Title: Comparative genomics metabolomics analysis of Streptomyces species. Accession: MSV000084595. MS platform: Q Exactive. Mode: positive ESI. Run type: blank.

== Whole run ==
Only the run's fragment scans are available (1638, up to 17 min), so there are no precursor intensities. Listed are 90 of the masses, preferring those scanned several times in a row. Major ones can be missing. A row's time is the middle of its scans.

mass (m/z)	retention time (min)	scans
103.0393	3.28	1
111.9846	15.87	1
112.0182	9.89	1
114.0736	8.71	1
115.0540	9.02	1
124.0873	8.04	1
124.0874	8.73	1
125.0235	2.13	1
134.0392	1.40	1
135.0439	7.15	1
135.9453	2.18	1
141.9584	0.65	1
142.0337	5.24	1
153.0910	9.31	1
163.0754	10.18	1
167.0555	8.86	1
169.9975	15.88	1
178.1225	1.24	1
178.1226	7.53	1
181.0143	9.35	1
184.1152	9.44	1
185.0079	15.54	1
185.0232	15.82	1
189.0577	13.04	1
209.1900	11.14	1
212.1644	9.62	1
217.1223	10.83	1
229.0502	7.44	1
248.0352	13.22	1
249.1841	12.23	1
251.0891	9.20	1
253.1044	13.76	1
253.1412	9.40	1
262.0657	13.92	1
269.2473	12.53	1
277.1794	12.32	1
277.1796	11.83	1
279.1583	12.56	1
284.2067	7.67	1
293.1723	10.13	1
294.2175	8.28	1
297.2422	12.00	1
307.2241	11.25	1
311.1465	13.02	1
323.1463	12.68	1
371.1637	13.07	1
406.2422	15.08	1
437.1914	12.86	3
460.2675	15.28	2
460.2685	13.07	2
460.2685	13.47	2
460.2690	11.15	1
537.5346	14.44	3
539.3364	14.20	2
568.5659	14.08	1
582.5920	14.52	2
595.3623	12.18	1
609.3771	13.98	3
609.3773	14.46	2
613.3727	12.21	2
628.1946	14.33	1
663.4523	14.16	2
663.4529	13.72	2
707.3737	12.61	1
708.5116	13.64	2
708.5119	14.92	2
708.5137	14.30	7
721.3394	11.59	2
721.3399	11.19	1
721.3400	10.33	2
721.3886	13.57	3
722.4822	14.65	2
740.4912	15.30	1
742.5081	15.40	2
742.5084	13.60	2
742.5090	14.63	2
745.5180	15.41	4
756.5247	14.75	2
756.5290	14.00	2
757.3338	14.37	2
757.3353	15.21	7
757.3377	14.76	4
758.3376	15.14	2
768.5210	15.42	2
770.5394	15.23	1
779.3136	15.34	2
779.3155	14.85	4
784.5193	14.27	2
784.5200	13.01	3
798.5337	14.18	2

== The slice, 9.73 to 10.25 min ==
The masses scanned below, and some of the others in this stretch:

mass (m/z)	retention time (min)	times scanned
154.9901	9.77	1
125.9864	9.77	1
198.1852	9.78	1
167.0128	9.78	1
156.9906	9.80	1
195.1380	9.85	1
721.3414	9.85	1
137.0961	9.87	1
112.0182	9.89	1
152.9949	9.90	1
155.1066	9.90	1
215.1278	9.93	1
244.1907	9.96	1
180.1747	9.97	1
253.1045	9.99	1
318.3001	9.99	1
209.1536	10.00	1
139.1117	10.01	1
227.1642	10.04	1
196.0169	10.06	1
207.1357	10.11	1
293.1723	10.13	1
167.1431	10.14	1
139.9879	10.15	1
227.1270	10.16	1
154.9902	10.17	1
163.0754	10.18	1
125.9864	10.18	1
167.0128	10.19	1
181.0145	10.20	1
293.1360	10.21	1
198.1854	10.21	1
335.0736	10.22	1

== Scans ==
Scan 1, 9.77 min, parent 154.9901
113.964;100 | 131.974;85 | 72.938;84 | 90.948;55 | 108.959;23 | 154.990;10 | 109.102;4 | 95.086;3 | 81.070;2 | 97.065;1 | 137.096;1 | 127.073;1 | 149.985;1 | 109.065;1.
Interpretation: Reads as inorganic or metal-containing ion.

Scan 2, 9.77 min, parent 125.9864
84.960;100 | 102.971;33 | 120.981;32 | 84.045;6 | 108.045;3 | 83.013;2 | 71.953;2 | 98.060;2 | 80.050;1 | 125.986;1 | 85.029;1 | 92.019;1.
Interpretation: Probably not a sample metabolite as such: calcium adduct ion, CaC3H4NO2+.

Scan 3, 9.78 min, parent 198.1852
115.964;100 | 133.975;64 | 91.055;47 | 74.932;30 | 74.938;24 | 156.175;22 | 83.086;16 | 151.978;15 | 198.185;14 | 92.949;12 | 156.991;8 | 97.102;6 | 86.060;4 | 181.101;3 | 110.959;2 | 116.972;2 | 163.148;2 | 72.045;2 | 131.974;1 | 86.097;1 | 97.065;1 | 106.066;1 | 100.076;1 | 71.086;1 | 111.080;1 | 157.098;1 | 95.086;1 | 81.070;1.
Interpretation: Composition C12H24NO+; not identified further. A better scan would help confirm this. Some main peaks are unassigned, so the spectrum may be mixed.

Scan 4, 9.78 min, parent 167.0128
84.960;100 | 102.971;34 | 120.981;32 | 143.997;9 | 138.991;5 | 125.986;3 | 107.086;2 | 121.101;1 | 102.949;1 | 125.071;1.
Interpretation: Reads as inorganic or metal-containing ion.

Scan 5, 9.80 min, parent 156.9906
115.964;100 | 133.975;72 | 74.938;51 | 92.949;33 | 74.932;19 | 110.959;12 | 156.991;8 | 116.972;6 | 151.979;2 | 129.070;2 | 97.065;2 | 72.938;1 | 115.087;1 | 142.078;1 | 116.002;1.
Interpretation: Reads as inorganic or metal-containing ion.

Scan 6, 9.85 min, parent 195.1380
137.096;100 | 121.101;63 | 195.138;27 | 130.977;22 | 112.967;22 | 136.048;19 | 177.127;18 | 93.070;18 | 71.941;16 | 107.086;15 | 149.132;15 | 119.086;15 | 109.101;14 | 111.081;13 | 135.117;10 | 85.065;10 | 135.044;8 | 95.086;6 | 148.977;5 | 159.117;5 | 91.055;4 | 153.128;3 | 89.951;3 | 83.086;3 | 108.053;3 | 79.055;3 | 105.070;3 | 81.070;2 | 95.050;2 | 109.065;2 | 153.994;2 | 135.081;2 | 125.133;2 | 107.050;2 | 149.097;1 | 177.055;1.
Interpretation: Composition C12H19O2+; not identified further.
Peak formulas, by exact mass:
85.065 C5H9O+
91.055 C7H7+
93.070 C7H9+
95.086 C7H11+
107.086 C8H11+
109.101 C8H13+
111.081 C7H11O+
119.086 C9H11+
121.101 C9H13+
135.117 C10H15+
137.096 C9H13O+
149.132 C11H17+
159.117 C12H15+
177.127 C12H17O+
195.138 C12H19O2+ precursor

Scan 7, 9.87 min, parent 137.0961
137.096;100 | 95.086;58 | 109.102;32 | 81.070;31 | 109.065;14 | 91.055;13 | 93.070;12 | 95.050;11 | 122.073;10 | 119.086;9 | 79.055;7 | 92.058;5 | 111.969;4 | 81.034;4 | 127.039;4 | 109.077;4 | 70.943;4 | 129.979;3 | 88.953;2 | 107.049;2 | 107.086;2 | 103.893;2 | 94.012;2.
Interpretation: Composition C9H13O+; not identified further.
Peak formulas, by exact mass:
79.055 C6H7+
81.034 C5H5O+
81.070 C6H9+
91.055 C7H7+
93.070 C7H9+
95.050 C6H7O+
95.086 C7H11+
109.065 C7H9O+
109.102 C8H13+
119.086 C9H11+
122.073 C8H10O+•
137.096 C9H13O+ precursor

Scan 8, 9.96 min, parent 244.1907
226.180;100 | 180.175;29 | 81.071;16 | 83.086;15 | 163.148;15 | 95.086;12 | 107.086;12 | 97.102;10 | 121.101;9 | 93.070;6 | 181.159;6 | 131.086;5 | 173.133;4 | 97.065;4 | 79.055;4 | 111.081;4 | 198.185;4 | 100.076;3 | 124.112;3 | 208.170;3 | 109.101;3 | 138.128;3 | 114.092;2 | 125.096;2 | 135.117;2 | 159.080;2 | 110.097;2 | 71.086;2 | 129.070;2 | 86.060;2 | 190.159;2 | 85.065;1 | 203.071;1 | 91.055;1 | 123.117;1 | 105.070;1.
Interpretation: Likely formula C13H25NO3 ([M+H]+, ion C13H26NO3+).
Ranked candidates for C13H25NO3 [M+H]+:
13-amino-13-oxotridecanoic acid, NC(=O)CCCCCCCCCCCC(=O)O (in silico), p=21%
none of these, p=79%
Peak formulas, by exact mass:
81.071 C6H9+
83.086 C6H11+
93.070 C7H9+
95.086 C7H11+
97.102 C7H13+
107.086 C8H11+
121.101 C9H13+
131.086 C10H11+
163.148 C12H19+
173.133 C13H17+
180.175 C12H22N+
181.159 C12H21O+
226.180 C13H24NO2+

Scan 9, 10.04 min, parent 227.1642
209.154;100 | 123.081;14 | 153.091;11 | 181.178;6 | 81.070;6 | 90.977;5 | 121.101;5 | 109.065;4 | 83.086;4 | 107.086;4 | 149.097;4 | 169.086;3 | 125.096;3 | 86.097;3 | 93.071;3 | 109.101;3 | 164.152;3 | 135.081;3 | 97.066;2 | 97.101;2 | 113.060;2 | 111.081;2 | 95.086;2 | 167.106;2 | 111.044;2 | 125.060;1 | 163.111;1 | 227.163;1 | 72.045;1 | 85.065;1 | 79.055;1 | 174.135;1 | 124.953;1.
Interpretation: Composition C13H23O3+; not identified further.
Peak formulas, by exact mass:
81.070 C6H9+
109.065 C7H9O+
121.101 C9H13+
123.081 C8H11O+
153.091 C9H13O2+
209.154 C13H21O2+
227.163 C13H23O3+ precursor

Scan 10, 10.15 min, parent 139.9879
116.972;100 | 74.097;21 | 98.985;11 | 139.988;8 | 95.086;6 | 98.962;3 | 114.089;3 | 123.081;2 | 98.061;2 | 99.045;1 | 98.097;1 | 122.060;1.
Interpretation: Reads as inorganic or metal-containing ion.

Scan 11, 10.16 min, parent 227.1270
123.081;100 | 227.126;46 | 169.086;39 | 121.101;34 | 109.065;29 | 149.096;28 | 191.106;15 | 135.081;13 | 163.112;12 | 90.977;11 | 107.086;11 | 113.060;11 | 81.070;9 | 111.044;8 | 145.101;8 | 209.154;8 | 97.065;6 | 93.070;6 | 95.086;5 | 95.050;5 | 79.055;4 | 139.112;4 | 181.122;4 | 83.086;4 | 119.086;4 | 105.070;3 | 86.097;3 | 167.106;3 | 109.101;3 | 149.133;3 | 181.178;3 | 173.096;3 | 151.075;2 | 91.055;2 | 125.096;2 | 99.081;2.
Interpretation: Likely formula C12H18O4 ([M+H]+, ion C12H19O4+).
Peak formulas, by exact mass:
79.055 C6H7+
81.070 C6H9+
93.070 C7H9+
95.050 C6H7O+
95.086 C7H11+
97.065 C6H9O+
107.086 C8H11+
109.065 C7H9O+
111.044 C6H7O2+
113.060 C6H9O2+
121.101 C9H13+
123.081 C8H11O+
135.081 C9H11O+
139.112 C9H15O+
145.101 C11H13+
149.096 C10H13O+
163.112 C11H15O+
169.086 C9H13O3+
191.106 C12H15O2+

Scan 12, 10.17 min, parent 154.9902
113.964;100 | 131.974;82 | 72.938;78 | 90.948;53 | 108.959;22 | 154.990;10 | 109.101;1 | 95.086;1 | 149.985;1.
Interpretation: Reads as inorganic or metal-containing ion.

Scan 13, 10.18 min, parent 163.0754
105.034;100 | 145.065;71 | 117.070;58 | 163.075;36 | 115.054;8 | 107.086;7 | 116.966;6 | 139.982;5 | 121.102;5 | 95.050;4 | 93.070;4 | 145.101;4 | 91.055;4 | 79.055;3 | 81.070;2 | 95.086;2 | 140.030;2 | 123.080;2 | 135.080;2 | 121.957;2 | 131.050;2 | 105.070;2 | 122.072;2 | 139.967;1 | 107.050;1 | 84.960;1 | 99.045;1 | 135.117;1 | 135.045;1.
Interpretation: Composition C10H11O2+; not identified further.
Peak formulas, by exact mass:
93.070 C7H9+
95.050 C6H7O+
105.034 C7H5O+
107.086 C8H11+
115.054 C9H7+
117.070 C9H9+
145.065 C10H9O+
163.075 C10H11O2+ precursor

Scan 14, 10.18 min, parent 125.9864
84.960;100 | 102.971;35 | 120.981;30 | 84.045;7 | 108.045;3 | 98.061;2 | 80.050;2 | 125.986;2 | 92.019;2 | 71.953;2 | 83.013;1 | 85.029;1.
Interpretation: Probably not a sample metabolite as such: calcium adduct ion, CaC3H4NO2+.

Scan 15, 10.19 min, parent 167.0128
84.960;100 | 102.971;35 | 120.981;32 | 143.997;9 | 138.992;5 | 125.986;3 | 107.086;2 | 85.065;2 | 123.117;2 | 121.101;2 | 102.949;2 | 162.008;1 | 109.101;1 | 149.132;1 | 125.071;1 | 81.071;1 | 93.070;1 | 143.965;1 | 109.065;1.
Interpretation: Reads as inorganic or metal-containing ion.

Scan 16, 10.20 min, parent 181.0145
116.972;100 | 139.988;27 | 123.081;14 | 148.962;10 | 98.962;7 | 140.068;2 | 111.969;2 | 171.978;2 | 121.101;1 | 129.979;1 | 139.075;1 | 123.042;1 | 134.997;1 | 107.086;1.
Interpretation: Reads as inorganic or metal-containing ion.

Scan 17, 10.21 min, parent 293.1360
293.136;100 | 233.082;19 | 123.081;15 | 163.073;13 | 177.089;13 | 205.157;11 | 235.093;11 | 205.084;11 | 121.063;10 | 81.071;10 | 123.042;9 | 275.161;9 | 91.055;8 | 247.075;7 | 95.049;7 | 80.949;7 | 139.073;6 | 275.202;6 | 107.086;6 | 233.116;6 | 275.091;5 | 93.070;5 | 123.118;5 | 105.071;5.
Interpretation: Composition C14H22NaO5+; not identified further. Another ion of the same compound would help confirm this.
Peak formulas, by exact mass:
81.071 C6H9+
91.055 C7H7+
93.070 C7H9+
95.049 C6H7O+
105.071 C8H9+
107.086 C8H11+
121.063 C6H10NaO+
123.042 C5H8NaO2+
123.081 C8H11O+
123.118 C9H15+
139.073 C6H12NaO2+
163.073 C8H12NaO2+
177.089 C9H14NaO2+
205.084 C10H14NaO3+
205.157 C12H22NaO+
233.116 C12H18NaO3+
293.136 C14H22NaO5+ precursor

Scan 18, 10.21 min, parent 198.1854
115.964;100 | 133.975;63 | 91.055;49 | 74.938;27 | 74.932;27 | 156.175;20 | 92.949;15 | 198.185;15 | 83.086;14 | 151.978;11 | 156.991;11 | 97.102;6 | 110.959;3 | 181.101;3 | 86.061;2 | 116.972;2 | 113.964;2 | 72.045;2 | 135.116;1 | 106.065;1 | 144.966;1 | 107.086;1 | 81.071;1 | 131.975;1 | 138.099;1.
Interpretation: Best ion formula, uncertain: C12H24NO+. The call may need more than this one scan. Some main peaks are unassigned, so the spectrum may be mixed.

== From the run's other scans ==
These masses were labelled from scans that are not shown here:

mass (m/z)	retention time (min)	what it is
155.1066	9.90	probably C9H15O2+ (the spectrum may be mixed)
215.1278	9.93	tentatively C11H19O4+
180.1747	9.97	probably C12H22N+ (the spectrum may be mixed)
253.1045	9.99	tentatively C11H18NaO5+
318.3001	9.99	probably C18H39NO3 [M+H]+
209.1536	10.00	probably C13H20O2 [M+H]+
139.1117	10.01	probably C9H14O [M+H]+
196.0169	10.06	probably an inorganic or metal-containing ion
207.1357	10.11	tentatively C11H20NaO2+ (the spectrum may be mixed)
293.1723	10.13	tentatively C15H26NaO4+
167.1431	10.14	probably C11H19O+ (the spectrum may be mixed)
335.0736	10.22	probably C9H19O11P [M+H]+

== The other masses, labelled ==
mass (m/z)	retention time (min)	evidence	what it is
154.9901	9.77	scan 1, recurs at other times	probably an inorganic or metal-containing ion (perhaps background, or a peak's tail)
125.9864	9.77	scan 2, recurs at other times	probably a calcium adduct ion (perhaps background, or a peak's tail)
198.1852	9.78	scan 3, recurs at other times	probably C12H24NO+ (the spectrum may be mixed) (perhaps background, or a peak's tail)
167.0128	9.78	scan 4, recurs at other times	probably an inorganic or metal-containing ion (perhaps background, or a peak's tail)
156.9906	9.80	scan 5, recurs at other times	probably an inorganic or metal-containing ion (perhaps background, or a peak's tail)
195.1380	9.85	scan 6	C12H19O2+
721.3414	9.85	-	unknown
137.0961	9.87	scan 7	C9H13O+
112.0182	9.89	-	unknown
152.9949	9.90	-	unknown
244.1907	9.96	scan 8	probably C13H25NO3 [M+H]+
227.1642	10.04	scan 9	C13H23O3+
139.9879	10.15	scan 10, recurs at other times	probably an inorganic or metal-containing ion (perhaps background, or a peak's tail)
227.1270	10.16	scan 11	probably C12H18O4 [M+H]+
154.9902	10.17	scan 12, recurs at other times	probably an inorganic or metal-containing ion (perhaps background, or a peak's tail)
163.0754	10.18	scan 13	C10H11O2+
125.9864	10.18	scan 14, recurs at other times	probably a calcium adduct ion (perhaps background, or a peak's tail)
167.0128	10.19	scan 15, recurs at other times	probably an inorganic or metal-containing ion (perhaps background, or a peak's tail)
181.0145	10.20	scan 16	probably an inorganic or metal-containing ion
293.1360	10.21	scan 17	probably C14H22NaO5+
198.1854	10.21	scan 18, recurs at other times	tentatively C12H24NO+ (the spectrum may be mixed) (perhaps background, or a peak's tail)